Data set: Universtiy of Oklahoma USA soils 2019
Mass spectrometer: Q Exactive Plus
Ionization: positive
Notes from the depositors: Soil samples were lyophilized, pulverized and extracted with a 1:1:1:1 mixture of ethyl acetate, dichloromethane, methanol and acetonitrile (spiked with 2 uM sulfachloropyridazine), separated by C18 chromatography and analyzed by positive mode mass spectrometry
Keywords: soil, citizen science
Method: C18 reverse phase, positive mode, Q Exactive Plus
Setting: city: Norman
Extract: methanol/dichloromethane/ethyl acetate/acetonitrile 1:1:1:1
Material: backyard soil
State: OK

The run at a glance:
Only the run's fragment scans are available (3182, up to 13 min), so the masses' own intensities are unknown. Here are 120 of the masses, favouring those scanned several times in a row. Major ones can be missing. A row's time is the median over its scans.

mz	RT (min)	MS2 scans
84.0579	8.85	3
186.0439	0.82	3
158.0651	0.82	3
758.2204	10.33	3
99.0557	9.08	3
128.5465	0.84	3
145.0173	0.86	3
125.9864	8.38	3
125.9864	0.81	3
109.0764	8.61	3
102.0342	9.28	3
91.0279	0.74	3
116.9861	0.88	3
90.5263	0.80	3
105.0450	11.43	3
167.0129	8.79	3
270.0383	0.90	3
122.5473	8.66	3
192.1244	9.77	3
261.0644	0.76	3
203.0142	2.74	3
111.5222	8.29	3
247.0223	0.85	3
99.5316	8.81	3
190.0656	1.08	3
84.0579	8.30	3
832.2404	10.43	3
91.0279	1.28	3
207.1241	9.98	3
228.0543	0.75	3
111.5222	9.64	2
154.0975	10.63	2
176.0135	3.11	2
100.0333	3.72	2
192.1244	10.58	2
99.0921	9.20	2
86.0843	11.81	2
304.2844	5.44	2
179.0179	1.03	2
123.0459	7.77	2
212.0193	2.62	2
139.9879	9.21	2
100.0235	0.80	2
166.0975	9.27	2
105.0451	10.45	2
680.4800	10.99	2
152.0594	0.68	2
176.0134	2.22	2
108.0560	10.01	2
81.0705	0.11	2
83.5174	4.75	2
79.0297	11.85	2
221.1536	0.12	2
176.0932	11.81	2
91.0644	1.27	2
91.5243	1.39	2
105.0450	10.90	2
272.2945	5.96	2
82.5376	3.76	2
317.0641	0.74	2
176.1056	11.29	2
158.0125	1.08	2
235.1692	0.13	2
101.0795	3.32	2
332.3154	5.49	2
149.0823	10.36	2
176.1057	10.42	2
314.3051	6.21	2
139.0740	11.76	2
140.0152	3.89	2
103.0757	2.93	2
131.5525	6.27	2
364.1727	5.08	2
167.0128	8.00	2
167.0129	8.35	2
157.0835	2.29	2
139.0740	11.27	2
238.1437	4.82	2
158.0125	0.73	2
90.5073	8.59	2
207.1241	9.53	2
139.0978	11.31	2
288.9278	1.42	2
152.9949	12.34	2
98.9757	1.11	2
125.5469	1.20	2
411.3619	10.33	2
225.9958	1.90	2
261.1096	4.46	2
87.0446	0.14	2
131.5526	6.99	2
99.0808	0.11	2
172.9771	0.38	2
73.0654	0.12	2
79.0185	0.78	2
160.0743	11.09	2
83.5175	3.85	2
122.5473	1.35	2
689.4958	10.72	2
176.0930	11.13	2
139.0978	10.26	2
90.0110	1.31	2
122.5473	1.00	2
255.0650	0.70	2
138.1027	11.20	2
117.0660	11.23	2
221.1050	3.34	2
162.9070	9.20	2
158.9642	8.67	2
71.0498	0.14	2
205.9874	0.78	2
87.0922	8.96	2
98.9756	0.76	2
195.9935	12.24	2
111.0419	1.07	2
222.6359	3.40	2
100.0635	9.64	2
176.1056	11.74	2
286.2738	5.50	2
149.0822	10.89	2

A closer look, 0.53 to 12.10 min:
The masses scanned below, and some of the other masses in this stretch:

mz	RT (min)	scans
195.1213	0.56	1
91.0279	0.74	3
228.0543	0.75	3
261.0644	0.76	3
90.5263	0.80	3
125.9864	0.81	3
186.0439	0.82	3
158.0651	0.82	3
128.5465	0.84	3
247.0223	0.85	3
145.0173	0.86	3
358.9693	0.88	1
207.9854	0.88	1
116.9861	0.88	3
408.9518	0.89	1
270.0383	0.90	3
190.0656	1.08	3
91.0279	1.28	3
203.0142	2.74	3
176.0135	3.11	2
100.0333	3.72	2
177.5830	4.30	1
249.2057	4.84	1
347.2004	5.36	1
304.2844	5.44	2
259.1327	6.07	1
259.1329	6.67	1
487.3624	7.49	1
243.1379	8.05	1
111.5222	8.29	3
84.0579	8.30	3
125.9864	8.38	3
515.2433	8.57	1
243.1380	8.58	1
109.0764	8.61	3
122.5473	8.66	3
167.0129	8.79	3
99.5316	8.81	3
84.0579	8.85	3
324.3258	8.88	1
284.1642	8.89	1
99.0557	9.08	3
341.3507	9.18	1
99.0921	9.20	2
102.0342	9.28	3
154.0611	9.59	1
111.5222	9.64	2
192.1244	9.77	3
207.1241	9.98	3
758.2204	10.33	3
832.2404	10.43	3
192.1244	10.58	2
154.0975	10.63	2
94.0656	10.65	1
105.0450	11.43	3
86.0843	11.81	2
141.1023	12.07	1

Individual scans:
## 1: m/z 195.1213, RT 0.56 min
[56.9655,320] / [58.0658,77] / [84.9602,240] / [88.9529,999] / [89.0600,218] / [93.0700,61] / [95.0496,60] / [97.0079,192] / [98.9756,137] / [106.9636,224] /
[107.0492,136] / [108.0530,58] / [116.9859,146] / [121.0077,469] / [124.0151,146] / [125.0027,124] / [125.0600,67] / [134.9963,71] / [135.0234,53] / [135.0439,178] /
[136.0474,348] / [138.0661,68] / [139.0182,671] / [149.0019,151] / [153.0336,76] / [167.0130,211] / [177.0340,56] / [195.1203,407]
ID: Losses from the precursor: C3H9N to 136.0474. Small ions: 93.0700 C7H9+, 89.0600 C4H9O2+, 58.0658 C3H8N+.

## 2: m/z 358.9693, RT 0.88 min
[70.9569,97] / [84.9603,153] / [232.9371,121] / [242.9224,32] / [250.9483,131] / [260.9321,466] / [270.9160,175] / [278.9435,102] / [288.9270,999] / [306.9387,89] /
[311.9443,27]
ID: Reads as inorganic or metal-containing ion.

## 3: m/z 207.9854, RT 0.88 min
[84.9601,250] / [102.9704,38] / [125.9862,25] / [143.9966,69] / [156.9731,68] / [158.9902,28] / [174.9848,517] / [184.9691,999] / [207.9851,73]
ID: Reads as inorganic or metal-containing ion.

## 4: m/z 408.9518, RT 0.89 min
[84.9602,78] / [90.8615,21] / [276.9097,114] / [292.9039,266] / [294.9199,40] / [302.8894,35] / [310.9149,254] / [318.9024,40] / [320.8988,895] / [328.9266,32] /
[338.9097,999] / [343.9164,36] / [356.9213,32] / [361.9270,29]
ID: Reads as inorganic or metal-containing ion.

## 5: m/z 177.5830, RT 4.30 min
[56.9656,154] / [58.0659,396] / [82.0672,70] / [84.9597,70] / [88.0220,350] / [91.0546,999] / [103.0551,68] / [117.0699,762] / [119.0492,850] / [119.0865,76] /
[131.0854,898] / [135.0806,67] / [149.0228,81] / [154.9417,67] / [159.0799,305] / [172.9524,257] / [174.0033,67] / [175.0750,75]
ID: Not annotated.

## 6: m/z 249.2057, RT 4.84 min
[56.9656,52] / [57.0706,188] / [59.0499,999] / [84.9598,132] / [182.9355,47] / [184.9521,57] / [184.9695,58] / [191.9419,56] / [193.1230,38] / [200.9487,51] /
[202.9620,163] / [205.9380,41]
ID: C13H29O4+; most likely C13H28O4 as [M+H]+. No structure assigned. Class: Organooxygen compounds. A better scan would help confirm this.
Structure candidates for C13H28O4 [M+H]+, most likely first:
- 5% 2-[2-(2-butoxypropoxy)propoxy]propan-1-ol, CCCCOC(C)COC(C)COC(C)CO
- 5% 3-[3-(3-butoxypropoxy)propoxy]propan-1-ol, CCCCOCCCOCCCOCCCO
- 90% other
Peaks:
- m/z 57.0706 C4H9+ (C9H20O4 lost)
- m/z 59.0499 C3H7O+ (C10H22O3 lost)

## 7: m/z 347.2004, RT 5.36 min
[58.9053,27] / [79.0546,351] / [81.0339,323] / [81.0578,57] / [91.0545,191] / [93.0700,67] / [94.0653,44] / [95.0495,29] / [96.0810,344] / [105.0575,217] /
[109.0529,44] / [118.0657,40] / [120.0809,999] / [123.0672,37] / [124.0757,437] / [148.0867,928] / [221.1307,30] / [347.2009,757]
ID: Small ions: 148.0867 C8H10N3+, 120.0809 C8H10N+, 96.0810 C6H10N+, 93.0700 C7H9+, 91.0545 C7H7+, 81.0339 C5H5O+, 79.0546 C6H7+.

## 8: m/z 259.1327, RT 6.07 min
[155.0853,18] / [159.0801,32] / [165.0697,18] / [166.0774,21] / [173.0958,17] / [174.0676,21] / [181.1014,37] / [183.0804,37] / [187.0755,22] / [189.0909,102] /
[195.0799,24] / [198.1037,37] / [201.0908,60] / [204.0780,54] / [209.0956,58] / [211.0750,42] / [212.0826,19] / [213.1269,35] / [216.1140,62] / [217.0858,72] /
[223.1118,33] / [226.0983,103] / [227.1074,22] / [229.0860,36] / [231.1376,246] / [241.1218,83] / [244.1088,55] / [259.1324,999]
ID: Ion formula C16H19O3+; adduct and structure open.
Peaks:
- m/z 155.0853 C12H11+ (C4H8O3 lost)
- m/z 159.0801 C11H11O+ (C5H8O2 lost)
- m/z 165.0697 C13H9+
- m/z 173.0958 C12H13O+ (C4H6O2 lost)
- m/z 181.1014 C14H13+ (C2H6O3 lost)
- m/z 183.0804 C13H11O+ (C3H8O2 lost)
- m/z 187.0755 C12H11O2+ (C4H8O lost)
- m/z 189.0909 C12H13O2+ (C4H6O lost)
- m/z 195.0799 C14H11O+
- m/z 198.1037 C14H14O+•
- m/z 201.0908 C13H13O2+ (C3H6O lost)
- m/z 204.0780 C12H12O3+•
- m/z 209.0956 C15H13O+
- m/z 211.0750 C14H11O2+
- m/z 213.1269 C15H17O+ (CH2O2 lost)
- m/z 216.1140 C14H16O2+•
- m/z 217.0858 C13H13O3+ (C3H6 lost)
- m/z 223.1118 C16H15O+ (2 H2O lost)
- m/z 226.0983 C15H14O2+•
- m/z 227.1074 C15H15O2+ (CH4O lost)
- m/z 229.0860 C14H13O3+ (C2H6 lost)
- m/z 231.1376 C15H19O2+ (CO lost)
- m/z 241.1218 C16H17O2+ (H2O lost)
- m/z 244.1088 C15H16O3+•
- m/z 259.1324 C16H19O3+ (precursor)

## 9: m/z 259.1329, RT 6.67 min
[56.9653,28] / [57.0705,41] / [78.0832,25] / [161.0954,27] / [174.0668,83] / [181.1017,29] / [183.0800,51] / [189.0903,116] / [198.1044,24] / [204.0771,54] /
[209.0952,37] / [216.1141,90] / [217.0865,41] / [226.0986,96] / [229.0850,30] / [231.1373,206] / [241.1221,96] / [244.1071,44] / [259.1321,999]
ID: Ion formula C16H19O3+; adduct and structure open.
Peaks:
- m/z 57.0705 C4H9+
- m/z 174.0668 C11H10O2+•
- m/z 181.1017 C14H13+ (C2H6O3 lost)
- m/z 183.0800 C13H11O+ (C3H8O2 lost)
- m/z 189.0903 C12H13O2+ (C4H6O lost)
- m/z 198.1044 C14H14O+•
- m/z 209.0952 C15H13O+
- m/z 216.1141 C14H16O2+•
- m/z 217.0865 C13H13O3+ (C3H6 lost)
- m/z 226.0986 C15H14O2+•
- m/z 229.0850 C14H13O3+ (C2H6 lost)
- m/z 231.1373 C15H19O2+ (CO lost)
- m/z 241.1221 C16H17O2+ (H2O lost)
- m/z 259.1321 C16H19O3+ (precursor)

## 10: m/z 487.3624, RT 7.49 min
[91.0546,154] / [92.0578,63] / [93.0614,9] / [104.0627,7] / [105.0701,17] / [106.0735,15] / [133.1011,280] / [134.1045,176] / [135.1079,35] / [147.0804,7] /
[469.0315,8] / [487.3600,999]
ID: C25H52NaO7+; most likely C25H52O7 as [M+Na]+. No structure assigned. This ion alone may not settle the call.
Peaks:
- m/z 91.0546 C7H7+
- m/z 105.0701 C8H9+
- m/z 133.1011 C10H13+
- m/z 487.3600 C25H52NaO7+ (precursor)

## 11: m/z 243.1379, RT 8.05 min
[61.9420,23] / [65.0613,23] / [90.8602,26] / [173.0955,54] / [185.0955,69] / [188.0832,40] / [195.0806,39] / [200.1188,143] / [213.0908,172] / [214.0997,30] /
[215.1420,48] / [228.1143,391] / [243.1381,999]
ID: Ion formula C16H19O2+; adduct and structure open.
Peaks:
- m/z 173.0955 C12H13O+ (C4H6O lost)
- m/z 185.0955 C13H13O+ (C3H6O lost)
- m/z 188.0832 C12H12O2+•
- m/z 195.0806 C14H11O+
- m/z 200.1188 C14H16O+•
- m/z 213.0908 C14H13O2+ (C2H6 lost)
- m/z 228.1143 C15H16O2+•
- m/z 243.1381 C16H19O2+ (precursor)

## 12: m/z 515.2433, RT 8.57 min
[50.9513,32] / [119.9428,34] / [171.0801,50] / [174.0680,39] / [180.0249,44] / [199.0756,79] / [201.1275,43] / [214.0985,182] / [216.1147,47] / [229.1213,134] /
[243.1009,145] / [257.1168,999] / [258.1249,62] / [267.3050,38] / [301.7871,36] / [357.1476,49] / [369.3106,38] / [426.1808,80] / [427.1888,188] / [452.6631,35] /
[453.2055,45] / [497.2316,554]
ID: Losses from the precursor: H2O to 497.2316. Ranked ion formulas (unconfirmed): C32H35O6+, score 0.76; C25H40O9P+, score 0.20. If C32H35O6+: assigned ions: 497.2316 C32H33O5+, 453.2055 C30H29O4+, 427.1888 C28H27O4+, 357.1476 C24H21O3+, 257.1168 C16H17O3+, 243.1009 C15H15O3+, 229.1213 C15H17O2+, 201.1275 C14H17O+, 199.0756 C13H11O2+, 171.0801 C12H11O+.

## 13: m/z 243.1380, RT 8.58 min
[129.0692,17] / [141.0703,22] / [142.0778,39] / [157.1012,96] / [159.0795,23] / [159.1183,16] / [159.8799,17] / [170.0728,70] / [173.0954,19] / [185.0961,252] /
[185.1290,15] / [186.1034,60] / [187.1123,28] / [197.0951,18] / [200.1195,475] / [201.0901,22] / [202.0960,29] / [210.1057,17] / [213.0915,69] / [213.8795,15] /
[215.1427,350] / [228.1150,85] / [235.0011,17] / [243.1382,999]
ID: Ion formula C16H19O2+; adduct and structure open.
Peaks:
- m/z 141.0703 C11H9+ (C5H10O2 lost)
- m/z 157.1012 C12H13+ (C4H6O2 lost)
- m/z 170.0728 C12H10O+•
- m/z 185.0961 C13H13O+ (C3H6O lost)
- m/z 186.1034 C13H14O+•
- m/z 187.1123 C13H15O+ (C3H4O lost)
- m/z 200.1195 C14H16O+•
- m/z 213.0915 C14H13O2+ (C2H6 lost)
- m/z 215.1427 C15H19O+ (CO lost)
- m/z 228.1150 C15H16O2+•
- m/z 243.1382 C16H19O2+ (precursor)

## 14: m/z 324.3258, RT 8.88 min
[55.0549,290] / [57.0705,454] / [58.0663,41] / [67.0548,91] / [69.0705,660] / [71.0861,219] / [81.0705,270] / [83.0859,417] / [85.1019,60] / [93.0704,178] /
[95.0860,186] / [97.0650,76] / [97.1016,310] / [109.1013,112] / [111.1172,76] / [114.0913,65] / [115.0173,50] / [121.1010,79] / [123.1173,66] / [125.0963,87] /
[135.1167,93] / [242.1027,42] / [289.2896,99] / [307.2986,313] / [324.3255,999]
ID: Ion formula C21H42NO+; adduct and structure open. Class: Fatty Acyls.
Peaks:
- m/z 55.0549 C4H7+
- m/z 57.0705 C4H9+
- m/z 58.0663 C3H8N+
- m/z 67.0548 C5H7+
- m/z 69.0705 C5H9+
- m/z 71.0861 C5H11+
- m/z 81.0705 C6H9+
- m/z 83.0859 C6H11+
- m/z 85.1019 C6H13+
- m/z 93.0704 C7H9+
- m/z 95.0860 C7H11+
- m/z 97.0650 C6H9O+
- m/z 97.1016 C7H13+
- m/z 109.1013 C8H13+
- m/z 111.1172 C8H15+
- m/z 114.0913 C6H12NO+
- m/z 121.1010 C9H13+
- m/z 123.1173 C9H15+
- m/z 125.0963 C8H13O+ (C13H29N lost)
- m/z 135.1167 C10H15+
- m/z 289.2896 C21H37+ (H2O + NH3 lost)
- m/z 307.2986 C21H39O+ (NH3 lost)
- m/z 324.3255 C21H42NO+ (precursor)

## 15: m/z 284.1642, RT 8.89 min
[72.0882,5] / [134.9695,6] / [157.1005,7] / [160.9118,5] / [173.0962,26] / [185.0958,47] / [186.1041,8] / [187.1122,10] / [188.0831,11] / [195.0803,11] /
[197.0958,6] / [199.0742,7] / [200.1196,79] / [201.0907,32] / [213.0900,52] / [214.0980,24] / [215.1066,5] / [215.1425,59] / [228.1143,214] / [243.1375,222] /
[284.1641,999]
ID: Ion formula C18H22NO2+; adduct and structure open.
Peaks:
- m/z 173.0962 C12H13O+ (C6H9NO lost)
- m/z 185.0958 C13H13O+ (C5H9NO lost)
- m/z 187.1122 C13H15O+ (C5H7NO lost)
- m/z 195.0803 C14H11O+ (C4H11NO lost)
- m/z 200.1196 C14H16O+•
- m/z 201.0907 C13H13O2+ (C5H9N lost)
- m/z 214.0980 C14H14O2+•
- m/z 215.1425 C15H19O+ (C3H3NO lost)
- m/z 228.1143 C15H16O2+•
- m/z 243.1375 C16H19O2+ (C2H3N lost)
- m/z 284.1641 C18H22NO2+ (precursor)

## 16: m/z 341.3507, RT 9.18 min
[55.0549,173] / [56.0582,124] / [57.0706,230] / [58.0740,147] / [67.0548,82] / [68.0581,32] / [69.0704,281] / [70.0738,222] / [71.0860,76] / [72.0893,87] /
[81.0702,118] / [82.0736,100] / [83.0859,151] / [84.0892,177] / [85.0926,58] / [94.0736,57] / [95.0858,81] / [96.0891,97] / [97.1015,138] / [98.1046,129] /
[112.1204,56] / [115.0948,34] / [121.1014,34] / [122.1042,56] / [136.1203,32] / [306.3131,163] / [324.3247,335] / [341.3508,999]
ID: Losses from the precursor: NH3 to 324.3247, H2O + NH3 to 306.3131. Ranked ion formulas (unconfirmed): C21H45N2O+, score 0.56. If right, neutral C21H44N2O, [M+H]+. If C21H45N2O+: fragments: 324.3247 C21H42NO+, 121.1014 C9H13+, 97.1015 C7H13+, 95.0858 C7H11+, 83.0859 C6H11+, 81.0702 C6H9+, 71.0860 C5H11+, 69.0704 C5H9+, 67.0548 C5H7+, 57.0706 C4H9+, 55.0549 C4H7+.

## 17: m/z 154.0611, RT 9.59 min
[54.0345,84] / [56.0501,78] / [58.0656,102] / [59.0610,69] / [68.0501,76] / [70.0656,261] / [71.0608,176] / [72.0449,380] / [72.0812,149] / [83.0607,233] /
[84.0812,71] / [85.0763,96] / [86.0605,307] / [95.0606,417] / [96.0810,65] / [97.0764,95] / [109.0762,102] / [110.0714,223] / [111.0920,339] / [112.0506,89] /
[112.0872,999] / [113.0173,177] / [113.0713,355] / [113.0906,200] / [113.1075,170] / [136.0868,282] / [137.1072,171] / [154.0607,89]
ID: Tentative composition C6H8N3O2+.

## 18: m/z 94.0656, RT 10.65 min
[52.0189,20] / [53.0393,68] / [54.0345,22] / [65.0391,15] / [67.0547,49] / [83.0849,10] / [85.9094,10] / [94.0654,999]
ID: Ion formula C6H8N+; adduct and structure open.
Peaks:
- m/z 52.0189 C3H2N+ (C3H6 lost)
- m/z 53.0393 C4H5+ (C2H3N lost)
- m/z 54.0345 C3H4N+ (C3H4 lost)
- m/z 65.0391 C5H5+ (CH3N lost)
- m/z 67.0547 C5H7+ (HCN lost)
- m/z 94.0654 C6H8N+ (precursor)

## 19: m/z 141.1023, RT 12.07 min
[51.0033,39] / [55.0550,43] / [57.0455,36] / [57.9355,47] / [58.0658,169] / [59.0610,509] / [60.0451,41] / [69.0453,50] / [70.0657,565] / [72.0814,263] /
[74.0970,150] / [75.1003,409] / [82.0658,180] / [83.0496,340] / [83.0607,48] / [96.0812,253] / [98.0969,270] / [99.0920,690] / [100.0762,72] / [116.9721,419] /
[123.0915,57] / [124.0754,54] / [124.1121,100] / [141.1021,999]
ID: Ion formula C7H13N2O+; adduct and structure open.
Peaks:
- m/z 55.0550 C4H7+ (C3H6N2O lost)
- m/z 57.0455 C2H5N2+ (C5H8O lost)
- m/z 58.0658 C3H8N+ (C4H5NO lost)
- m/z 59.0610 C2H7N2+ (C5H6O lost)
- m/z 60.0451 C2H6NO+ (C5H7N lost)
- m/z 69.0453 C3H5N2+ (C4H8O lost)
- m/z 70.0657 C4H8N+ (C3H5NO lost)
- m/z 72.0814 C4H10N+ (C3H3NO lost)
- m/z 74.0970 C4H12N+ (C3HNO lost)
- m/z 82.0658 C5H8N+ (C2H5NO lost)
- m/z 83.0496 C5H7O+ (C2H6N2 lost)
- m/z 83.0607 C4H7N2+ (C3H6O lost)
- m/z 96.0812 C6H10N+ (CH3NO lost)
- m/z 98.0969 C6H12N+ (HNCO lost)
- m/z 99.0920 C5H11N2+ (C2H2O lost)
- m/z 100.0762 C5H10NO+ (C2H3N lost)
- m/z 123.0915 C7H11N2+ (H2O lost)
- m/z 124.0754 C7H10NO+ (NH3 lost)
- m/z 141.1021 C7H13N2O+ (precursor)

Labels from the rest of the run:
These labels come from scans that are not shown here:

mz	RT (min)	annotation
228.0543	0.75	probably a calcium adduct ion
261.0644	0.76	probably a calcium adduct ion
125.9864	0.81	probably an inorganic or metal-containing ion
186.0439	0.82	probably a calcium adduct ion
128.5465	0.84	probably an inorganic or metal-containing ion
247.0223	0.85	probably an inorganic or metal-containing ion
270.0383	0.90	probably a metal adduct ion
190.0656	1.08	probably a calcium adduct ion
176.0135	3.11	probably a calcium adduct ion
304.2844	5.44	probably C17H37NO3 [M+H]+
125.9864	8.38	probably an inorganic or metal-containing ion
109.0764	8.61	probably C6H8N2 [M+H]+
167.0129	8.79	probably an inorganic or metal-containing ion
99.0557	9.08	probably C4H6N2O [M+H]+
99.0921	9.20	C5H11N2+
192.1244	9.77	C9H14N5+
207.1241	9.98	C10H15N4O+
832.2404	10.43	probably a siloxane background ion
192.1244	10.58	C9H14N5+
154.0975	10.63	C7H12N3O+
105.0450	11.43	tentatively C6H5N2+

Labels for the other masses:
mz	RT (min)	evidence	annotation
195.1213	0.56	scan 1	no label
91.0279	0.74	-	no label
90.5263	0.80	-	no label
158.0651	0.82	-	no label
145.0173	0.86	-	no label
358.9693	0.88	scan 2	probably an inorganic or metal-containing ion
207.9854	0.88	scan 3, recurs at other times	probably an inorganic or metal-containing ion (perhaps background, or a peak's tail)
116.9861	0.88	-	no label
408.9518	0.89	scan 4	probably an inorganic or metal-containing ion
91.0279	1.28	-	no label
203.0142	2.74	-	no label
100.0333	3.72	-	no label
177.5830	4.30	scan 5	no label
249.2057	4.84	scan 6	probably C13H28O4 [M+H]+
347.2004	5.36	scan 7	no label
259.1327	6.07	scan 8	C16H19O3+
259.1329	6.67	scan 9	C16H19O3+
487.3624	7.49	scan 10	probably C25H52O7 [M+Na]+
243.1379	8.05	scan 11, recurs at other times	C16H19O2+ (perhaps background, or a peak's tail)
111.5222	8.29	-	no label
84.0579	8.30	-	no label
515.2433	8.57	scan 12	no label
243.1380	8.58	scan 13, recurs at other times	C16H19O2+ (perhaps background, or a peak's tail)
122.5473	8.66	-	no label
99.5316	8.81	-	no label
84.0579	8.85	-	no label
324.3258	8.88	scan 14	C21H42NO+
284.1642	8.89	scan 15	C18H22NO2+
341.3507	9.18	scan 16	no label
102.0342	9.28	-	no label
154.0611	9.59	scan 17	tentatively C6H8N3O2+
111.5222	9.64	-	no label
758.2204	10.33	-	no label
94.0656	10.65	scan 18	C6H8N+
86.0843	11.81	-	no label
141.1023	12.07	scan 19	C7H13N2O+